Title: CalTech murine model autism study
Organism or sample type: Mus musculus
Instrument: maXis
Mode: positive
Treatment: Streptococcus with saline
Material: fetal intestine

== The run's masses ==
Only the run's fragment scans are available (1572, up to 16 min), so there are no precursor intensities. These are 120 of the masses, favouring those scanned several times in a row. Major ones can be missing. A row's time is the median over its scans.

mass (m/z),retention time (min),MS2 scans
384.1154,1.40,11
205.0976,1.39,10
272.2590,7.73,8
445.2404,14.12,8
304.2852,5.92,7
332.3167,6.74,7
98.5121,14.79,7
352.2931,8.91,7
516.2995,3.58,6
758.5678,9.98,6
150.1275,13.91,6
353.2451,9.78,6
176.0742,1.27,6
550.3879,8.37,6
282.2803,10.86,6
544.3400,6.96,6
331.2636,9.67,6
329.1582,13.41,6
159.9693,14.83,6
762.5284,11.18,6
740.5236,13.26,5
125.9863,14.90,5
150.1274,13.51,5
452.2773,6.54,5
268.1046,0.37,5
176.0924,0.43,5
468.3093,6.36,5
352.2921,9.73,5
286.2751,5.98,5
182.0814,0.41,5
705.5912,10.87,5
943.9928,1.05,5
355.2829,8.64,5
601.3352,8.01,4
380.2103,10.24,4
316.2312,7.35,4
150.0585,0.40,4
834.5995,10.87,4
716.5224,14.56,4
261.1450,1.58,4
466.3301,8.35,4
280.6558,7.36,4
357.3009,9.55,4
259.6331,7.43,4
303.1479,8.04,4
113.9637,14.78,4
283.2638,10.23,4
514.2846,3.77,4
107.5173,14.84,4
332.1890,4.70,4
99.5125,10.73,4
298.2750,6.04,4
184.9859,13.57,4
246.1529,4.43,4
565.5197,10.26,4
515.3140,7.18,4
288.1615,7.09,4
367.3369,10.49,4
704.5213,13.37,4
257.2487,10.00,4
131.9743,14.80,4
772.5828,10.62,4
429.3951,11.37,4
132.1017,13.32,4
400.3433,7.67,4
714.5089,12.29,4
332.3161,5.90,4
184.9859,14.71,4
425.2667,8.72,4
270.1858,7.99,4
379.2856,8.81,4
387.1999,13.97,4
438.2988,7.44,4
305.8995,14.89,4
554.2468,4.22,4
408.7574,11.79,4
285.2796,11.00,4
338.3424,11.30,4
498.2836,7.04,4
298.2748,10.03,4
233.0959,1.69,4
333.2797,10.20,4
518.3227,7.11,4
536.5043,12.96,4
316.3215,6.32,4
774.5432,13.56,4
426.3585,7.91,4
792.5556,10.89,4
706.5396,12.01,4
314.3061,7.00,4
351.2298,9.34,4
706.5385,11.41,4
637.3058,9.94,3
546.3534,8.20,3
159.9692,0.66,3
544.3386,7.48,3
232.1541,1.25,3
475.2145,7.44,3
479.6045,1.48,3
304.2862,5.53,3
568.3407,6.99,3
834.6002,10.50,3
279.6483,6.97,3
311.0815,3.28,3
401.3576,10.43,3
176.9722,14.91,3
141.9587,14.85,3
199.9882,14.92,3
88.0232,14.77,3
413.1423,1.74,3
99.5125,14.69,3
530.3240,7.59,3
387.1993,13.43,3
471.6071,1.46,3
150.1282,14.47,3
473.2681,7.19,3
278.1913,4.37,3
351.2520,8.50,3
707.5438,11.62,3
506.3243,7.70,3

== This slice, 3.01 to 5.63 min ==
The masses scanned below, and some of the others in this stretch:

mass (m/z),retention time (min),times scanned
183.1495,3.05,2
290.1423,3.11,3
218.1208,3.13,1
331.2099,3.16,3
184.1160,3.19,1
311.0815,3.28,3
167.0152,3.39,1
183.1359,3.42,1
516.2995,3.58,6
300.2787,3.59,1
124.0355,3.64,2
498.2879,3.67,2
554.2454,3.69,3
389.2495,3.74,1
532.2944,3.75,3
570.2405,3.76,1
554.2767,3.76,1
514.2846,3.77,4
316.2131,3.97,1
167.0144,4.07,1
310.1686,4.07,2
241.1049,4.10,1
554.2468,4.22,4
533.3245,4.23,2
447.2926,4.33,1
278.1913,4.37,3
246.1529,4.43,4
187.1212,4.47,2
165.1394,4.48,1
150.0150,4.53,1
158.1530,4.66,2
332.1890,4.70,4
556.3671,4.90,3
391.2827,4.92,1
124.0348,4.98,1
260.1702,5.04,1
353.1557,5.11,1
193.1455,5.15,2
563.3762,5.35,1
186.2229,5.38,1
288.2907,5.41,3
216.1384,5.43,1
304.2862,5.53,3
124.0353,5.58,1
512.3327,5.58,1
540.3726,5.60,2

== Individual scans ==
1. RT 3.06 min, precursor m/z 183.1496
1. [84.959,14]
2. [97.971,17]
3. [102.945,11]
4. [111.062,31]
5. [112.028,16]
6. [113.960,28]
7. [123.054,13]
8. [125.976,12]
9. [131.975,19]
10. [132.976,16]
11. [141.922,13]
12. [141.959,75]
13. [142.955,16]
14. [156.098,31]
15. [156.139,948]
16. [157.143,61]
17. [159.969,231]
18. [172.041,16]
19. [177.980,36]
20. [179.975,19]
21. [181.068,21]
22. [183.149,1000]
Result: Ion C10H19N2O+, likely [M+H]+ of C10H18N2O; structure open.
Annotated peaks: 183.149: C10H19N2O+ (precursor); 156.139: C9H18NO+ loss of HCN

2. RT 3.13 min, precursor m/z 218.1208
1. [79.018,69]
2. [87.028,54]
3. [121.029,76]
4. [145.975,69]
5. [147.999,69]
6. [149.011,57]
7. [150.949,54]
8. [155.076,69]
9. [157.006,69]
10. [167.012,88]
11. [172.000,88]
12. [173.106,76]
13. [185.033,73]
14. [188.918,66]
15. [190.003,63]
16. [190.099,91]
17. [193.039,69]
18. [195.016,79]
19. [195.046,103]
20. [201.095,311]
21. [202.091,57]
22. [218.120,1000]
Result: No confident formula. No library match.

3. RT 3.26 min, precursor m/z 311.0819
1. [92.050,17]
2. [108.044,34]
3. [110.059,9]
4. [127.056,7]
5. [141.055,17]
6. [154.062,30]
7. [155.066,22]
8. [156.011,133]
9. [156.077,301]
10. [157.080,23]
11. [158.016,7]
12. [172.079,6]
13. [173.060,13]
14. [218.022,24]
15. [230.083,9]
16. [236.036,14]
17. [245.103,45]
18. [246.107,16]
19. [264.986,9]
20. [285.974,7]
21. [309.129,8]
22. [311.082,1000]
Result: Composition C12H15N4O4S+; not identified further. Class: Benzene and substituted derivatives.
Annotated peaks: 311.082: C12H15N4O4S+ (precursor); 245.103: C12H13N4O2+ loss of H2O2S; 218.022: C6H8N3O4S+ loss of C6H7N; 156.077: C6H10N3O2+; 156.011: C6H6NO2S+; 154.062: C6H8N3O2+; 141.055: C7H9O3+; 108.044: C6H6NO+; 92.050: C6H6N+

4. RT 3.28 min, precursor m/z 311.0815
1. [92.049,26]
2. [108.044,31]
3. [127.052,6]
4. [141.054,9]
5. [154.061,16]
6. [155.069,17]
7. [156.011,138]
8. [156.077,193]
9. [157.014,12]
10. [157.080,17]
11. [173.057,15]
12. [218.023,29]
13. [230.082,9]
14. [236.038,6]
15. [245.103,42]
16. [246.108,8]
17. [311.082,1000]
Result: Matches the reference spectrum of Sulfadimethoxine. Formula C12H14N4O4S, ion [M+H]+, structure S(=O)(=O)(Nc1cc(OC)nc(OC)n1)c1ccc(N)cc1. Could also be Sulfadoxine (COc1ncnc(NS(=O)(=O)c2ccc(N)cc2)c1OC).
Annotated peaks: 311.082: C12H15N4O4S+ (precursor); 245.103: C12H13N4O2+ loss of H2O2S; 236.038: C11H10NO3S+ loss of CH5N3O; 218.023: C6H8N3O4S+ loss of C6H7N; 156.077: C6H10N3O2+; 156.011: C6H6NO2S+; 154.061: C6H8N3O2+; 108.044: C6H6NO+; 92.049: C6H6N+

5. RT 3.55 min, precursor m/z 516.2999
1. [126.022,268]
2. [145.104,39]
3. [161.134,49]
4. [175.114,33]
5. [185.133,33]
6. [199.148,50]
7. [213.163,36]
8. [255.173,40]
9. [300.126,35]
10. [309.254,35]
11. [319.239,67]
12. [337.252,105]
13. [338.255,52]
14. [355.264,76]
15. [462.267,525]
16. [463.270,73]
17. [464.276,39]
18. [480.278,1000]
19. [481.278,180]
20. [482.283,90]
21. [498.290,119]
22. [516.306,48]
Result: Formula C26H45NO7S, ion [M+H]+. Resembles taurohyocholic acid (CC(CCC(=O)NCCS(=O)(=O)O)C1CCC2C3C(O)C(O)C4CC(O)CCC4(C)C3CCC12C) but not peak for peak; possibly an isomer.
Annotated peaks: 498.290: C26H44NO6S+ loss of H2O; 480.278: C26H42NO5S+ loss of 2 H2O; 462.267: C26H40NO4S+ loss of 3 H2O; 355.264: C24H35O2+; 337.252: C24H33O+; 126.022: C2H8NO3S+

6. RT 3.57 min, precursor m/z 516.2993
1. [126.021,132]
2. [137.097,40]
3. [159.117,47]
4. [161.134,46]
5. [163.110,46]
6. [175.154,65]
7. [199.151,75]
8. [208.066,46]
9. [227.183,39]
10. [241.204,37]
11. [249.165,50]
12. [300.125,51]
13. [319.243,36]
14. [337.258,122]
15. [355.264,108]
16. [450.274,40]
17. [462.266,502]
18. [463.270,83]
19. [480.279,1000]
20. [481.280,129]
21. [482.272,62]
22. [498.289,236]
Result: Formula C26H45NO7S, ion [M+H]+. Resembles taurohyocholic acid (CC(CCC(=O)NCCS(=O)(=O)O)C1CCC2C3C(O)C(O)C4CC(O)CCC4(C)C3CCC12C) but not peak for peak; possibly an isomer.
Annotated peaks: 498.289: C26H44NO6S+ loss of H2O; 480.279: C26H42NO5S+ loss of 2 H2O; 462.266: C26H40NO4S+ loss of 3 H2O; 355.264: C24H35O2+; 337.258: C17H37O6+; 319.243: C24H31+; 126.021: C2H8NO3S+

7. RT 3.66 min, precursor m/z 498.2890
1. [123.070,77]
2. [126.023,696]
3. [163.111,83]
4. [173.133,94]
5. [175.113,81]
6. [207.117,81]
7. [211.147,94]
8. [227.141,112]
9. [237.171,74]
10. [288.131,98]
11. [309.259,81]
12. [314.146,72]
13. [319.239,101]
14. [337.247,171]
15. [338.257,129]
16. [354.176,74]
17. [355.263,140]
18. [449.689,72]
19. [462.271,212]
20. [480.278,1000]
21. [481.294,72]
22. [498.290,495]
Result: Composition C26H44NO6S+; not identified further. Class: Steroids and steroid derivatives.
Annotated peaks: 498.290: C26H44NO6S+ (precursor); 480.278: C26H42NO5S+ loss of H2O; 355.263: C24H35O2+; 309.259: C23H33+; 237.171: C11H25O5+; 211.147: C16H19+; 207.117: C16H15+; 163.111: C11H15O+; 126.023: C2H8NO3S+

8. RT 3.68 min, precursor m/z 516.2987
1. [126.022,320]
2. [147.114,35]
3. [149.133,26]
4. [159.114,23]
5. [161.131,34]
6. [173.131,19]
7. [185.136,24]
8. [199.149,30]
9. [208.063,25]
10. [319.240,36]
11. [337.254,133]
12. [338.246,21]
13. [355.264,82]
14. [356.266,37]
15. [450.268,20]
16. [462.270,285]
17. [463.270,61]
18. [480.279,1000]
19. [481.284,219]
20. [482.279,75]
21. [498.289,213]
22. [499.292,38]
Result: [M+H]+ of C26H45NO7S. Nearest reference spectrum taurohyocholic acid, CC(CCC(=O)NCCS(=O)(=O)O)C1CCC2C3C(O)C(O)C4CC(O)CCC4(C)C3CCC12C; the fit is partial, so an isomer is as likely.
Annotated peaks: 498.289: C26H44NO6S+ loss of H2O; 480.279: C26H42NO5S+ loss of 2 H2O; 463.270: C23H43O7S+ loss of C3H3N; 450.268: C25H40NO4S+; 355.264: C24H35O2+; 337.254: C24H33O+; 319.240: C24H31+; 126.022: C2H8NO3S+

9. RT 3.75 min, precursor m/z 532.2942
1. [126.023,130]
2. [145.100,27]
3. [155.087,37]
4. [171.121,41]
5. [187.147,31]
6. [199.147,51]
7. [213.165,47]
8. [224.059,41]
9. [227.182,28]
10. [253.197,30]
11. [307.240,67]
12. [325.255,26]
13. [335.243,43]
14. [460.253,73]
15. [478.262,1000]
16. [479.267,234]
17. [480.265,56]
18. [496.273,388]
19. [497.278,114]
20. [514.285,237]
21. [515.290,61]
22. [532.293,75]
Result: [M+H]+ of C26H45NO8S; a weak lead is CC(CC(O)C(=O)NCCS(=O)(=O)O)C1CCC2C3C(O)CC4CC(O)CCC4(C)C3CC(O)C12C or something close to it. Class: Steroids and steroid derivatives.
Chance of each structure for C26H45NO8S [M+H]+: CC(CC(O)C(=O)NCCS(=O)(=O)O)C1CCC2C3C(O)CC4CC(O)CCC4(C)C3CC(O)C12C (16%); CC(CC(O)C(=O)NCCS(=O)(=O)O)C1CC(O)C2C3C(O)CC4CC(O)CCC4(C)C3CCC12C (3%); none of these (81%)
Annotated peaks: 532.293: C26H46NO8S+ (precursor); 514.285: C26H44NO7S+ loss of H2O; 496.273: C26H42NO6S+ loss of 2 H2O; 478.262: C26H40NO5S+ loss of 3 H2O; 460.253: C26H38NO4S+; 335.243: C17H35O6+; 224.059: C7H14NO5S+; 213.165: C16H21+; 171.121: C10H19S+

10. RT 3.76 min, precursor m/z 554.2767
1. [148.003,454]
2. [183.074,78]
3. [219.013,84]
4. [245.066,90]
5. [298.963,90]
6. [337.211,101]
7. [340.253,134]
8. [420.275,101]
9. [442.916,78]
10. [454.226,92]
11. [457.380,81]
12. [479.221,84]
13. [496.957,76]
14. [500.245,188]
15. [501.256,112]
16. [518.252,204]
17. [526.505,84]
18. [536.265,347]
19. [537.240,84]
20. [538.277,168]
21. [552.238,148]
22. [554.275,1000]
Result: Comes out with scan 9, and together they fit one molecule, C26H45NO8S, as [M+H]+ there and [M+Na]+ here. So this ion is probably C26H45NNaO8S+.
Annotated peaks: 554.275: C26H45NNaO8S+ (precursor); 536.265: C26H43NNaO7S+ loss of H2O; 454.226: C23H36NO6S+; 420.275: C24H38NO5+; 245.066: C10H13O7+; 219.013: C7H7O8+

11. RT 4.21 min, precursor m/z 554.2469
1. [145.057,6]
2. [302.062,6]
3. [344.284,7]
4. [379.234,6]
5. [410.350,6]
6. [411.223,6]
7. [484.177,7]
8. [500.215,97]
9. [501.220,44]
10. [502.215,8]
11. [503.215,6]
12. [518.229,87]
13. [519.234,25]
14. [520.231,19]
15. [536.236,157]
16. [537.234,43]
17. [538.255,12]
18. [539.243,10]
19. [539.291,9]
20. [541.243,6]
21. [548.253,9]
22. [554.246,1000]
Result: Best formula C28H30F3N7O2 as [M+H]+; not identified further.
Annotated peaks: 554.246: C28H31F3N7O2+ (precursor); 536.236: C28H29F3N7O+ loss of H2O; 518.229: C28H27F3N7+ loss of 2 H2O; 500.215: C25H27F3N6O2+•

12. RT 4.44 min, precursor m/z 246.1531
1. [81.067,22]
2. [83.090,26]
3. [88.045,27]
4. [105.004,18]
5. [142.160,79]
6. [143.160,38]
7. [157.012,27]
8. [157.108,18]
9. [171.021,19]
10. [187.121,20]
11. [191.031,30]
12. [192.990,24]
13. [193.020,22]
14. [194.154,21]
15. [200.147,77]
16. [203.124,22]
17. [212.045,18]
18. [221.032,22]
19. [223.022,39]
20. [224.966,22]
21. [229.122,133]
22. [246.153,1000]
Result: Composition C12H24NO2S+; not identified further. This scan alone may not settle the call.

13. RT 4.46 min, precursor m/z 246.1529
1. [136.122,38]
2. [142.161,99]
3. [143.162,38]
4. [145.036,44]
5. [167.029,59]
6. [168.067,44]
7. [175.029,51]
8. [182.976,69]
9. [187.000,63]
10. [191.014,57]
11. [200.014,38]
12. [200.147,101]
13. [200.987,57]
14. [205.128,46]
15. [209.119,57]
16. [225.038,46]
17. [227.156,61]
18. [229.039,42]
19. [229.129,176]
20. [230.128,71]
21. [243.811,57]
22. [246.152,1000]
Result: Best ion formula, uncertain: C12H24NO2S+. This scan alone may not settle the call.

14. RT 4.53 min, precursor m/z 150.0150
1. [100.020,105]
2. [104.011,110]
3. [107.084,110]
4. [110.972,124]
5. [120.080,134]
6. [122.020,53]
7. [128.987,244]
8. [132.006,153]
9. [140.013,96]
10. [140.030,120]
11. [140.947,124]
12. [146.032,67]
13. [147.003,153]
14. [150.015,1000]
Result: Mass differences fit CO to 122.020. No confident formula. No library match.

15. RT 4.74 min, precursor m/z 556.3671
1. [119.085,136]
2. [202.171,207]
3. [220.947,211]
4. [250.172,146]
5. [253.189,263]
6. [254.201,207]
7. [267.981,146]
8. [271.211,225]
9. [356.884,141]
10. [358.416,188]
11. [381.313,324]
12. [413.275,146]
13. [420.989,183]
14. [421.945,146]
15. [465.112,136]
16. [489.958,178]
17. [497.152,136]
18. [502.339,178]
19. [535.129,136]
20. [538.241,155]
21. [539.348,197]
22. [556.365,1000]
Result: Best ion formula, uncertain: C30H54NO6S+. This scan alone may not settle the call.

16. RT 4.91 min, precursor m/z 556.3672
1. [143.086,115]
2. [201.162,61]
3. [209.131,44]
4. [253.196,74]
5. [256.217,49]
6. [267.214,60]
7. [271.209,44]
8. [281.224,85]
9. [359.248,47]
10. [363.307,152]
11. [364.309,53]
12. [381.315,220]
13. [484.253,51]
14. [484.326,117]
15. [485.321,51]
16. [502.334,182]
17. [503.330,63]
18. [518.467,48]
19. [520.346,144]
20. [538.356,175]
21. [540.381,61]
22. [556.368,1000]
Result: Best ion formula, uncertain: C30H54NO6S+.
Chance of each structure for C30H53NO6S [M+H]+: CC1CC2CC(O)CCC2(C)C2CC(O)C3(C)C(C(C)CCC(=O)N(CCS(=O)(=O)O)C(C)C)CCC3C12 (6%); CC(C)CC(CS(=O)(=O)O)NC(=O)CCC(C)C1CCC2C3CCC4CC(O)CCC4(C)C3CC(O)C12C (6%); none of these (88%)
Annotated peaks: 556.368: C30H54NO6S+ (precursor); 538.356: C30H52NO5S+ loss of H2O; 520.346: C30H50NO4S+ loss of 2 H2O; 502.334: C30H48NO3S+ loss of 3 H2O; 484.326: C30H46NO2S+; 381.315: C27H41O+; 363.307: C24H43S+; 271.209: C16H31OS+; 267.214: C17H31S+; 253.196: C19H25+; 209.131: C16H17+; 143.086: C11H11+

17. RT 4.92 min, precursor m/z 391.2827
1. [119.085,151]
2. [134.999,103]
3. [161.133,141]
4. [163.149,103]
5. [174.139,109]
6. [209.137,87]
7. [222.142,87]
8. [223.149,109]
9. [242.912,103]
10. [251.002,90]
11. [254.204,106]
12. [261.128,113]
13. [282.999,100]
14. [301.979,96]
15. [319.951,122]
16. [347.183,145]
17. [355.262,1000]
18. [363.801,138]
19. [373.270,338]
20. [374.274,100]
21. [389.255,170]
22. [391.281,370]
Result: Best ion formula, uncertain: C22H40NaO4+.

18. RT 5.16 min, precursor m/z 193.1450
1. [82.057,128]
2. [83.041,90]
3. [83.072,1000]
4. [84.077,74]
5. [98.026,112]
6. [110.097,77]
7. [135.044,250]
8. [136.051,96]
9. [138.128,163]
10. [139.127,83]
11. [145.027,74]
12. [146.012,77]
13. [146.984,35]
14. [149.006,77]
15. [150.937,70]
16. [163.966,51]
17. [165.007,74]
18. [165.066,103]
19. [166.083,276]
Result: Fragments with one fitting formula: 138.128 C9H16N+, 110.097 C7H12N+. No confident formula. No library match.

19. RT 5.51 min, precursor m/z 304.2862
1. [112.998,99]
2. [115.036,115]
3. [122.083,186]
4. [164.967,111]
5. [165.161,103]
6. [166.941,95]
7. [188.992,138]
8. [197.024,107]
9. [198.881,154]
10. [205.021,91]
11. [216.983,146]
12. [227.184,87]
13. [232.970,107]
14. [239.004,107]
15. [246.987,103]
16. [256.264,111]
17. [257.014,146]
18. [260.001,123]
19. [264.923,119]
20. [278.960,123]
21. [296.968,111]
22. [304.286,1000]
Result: Best ion formula, uncertain: C17H38NO3+. This scan alone may not settle the call. Some main peaks are unassigned, so the spectrum may be mixed.

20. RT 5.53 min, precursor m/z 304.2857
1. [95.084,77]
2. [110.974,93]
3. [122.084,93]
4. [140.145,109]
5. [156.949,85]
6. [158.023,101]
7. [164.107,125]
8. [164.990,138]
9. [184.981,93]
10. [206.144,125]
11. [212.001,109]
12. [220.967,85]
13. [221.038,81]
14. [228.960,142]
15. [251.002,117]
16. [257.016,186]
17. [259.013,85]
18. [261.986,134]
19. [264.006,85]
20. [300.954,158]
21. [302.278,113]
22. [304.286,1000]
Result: Best ion formula, uncertain: C17H38NO3+. This scan alone may not settle the call.

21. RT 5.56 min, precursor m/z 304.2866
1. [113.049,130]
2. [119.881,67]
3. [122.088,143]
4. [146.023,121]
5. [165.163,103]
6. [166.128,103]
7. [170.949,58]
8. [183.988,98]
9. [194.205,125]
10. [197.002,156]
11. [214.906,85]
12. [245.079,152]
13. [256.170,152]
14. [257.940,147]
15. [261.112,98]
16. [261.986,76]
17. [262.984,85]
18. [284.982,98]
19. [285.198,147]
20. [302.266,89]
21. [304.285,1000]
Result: Best ion formula, uncertain: C17H38NO3+. This scan alone may not settle the call. Some main peaks are unassigned, so the spectrum may be mixed.

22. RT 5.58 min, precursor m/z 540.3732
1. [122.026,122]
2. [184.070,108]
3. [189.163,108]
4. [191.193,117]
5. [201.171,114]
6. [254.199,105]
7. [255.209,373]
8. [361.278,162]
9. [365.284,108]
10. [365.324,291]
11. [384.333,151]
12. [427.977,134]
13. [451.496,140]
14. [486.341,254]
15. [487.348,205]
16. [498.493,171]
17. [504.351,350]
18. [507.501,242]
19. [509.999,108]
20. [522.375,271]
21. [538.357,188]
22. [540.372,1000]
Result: Best ion formula, uncertain: C30H54NO5S+. This scan alone may not settle the call.

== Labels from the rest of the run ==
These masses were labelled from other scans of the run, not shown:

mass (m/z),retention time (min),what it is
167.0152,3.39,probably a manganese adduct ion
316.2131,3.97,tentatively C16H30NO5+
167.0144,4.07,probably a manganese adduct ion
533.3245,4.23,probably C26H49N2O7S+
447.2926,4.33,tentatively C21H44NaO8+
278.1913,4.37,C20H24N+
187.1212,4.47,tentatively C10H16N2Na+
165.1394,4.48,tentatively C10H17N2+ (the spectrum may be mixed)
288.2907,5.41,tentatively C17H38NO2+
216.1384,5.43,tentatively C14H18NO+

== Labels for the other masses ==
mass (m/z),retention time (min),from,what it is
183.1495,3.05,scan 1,probably C10H18N2O [M+H]+
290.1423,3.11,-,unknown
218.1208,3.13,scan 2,unknown
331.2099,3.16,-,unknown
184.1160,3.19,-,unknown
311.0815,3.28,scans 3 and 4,"putatively Sulfadimethoxine or an isomer, C12H14N4O4S [M+H]+, often an added standard"
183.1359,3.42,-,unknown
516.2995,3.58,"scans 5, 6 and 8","tentatively taurohyocholic acid or an isomer, C26H45NO7S [M+H]+"
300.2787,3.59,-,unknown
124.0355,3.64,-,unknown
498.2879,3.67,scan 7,C26H44NO6S+
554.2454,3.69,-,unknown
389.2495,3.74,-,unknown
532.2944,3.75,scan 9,"tentatively CC(CC(O)C(=O)NCCS(=O)(=O)O)C1CCC2C3C(O)CC4CC(O)CCC4(C)C3CC(O)C12C or an isomer, C26H45NO8S [M+H]+"
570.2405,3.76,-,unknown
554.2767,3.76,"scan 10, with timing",probably [M+Na]+ of the molecule that gives 532.2944 (C26H45NO8S)
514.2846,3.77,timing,probably [M+H-H2O]+ of the molecule that gives 532.2944 (C26H45NO8S)
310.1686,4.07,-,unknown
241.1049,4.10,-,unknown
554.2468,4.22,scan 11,probably C28H30F3N7O2 [M+H]+
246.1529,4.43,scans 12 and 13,probably C12H24NO2S+
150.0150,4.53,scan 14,unknown
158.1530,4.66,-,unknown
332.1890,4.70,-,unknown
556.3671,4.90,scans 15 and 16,tentatively C30H54NO6S+
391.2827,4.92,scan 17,tentatively C22H40NaO4+
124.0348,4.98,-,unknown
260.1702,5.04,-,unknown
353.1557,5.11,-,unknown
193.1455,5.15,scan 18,unknown
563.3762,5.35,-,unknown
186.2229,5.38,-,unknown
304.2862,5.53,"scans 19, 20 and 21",tentatively C17H38NO3+ (the spectrum may be mixed)
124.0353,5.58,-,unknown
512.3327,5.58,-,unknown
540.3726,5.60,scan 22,tentatively C30H54NO5S+

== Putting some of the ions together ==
- At 3.75 min, 3 masses probably come from one molecule, tentatively CC(CC(O)C(=O)NCCS(=O)(=O)O)C1CCC2C3C(O)CC4CC(O)CCC4(C)C3CC(O)C12C or an isomer (C26H45NO8S): 532.2944 [M+H]+, 554.2767 [M+Na]+ and 514.2846 [M+H-H2O]+.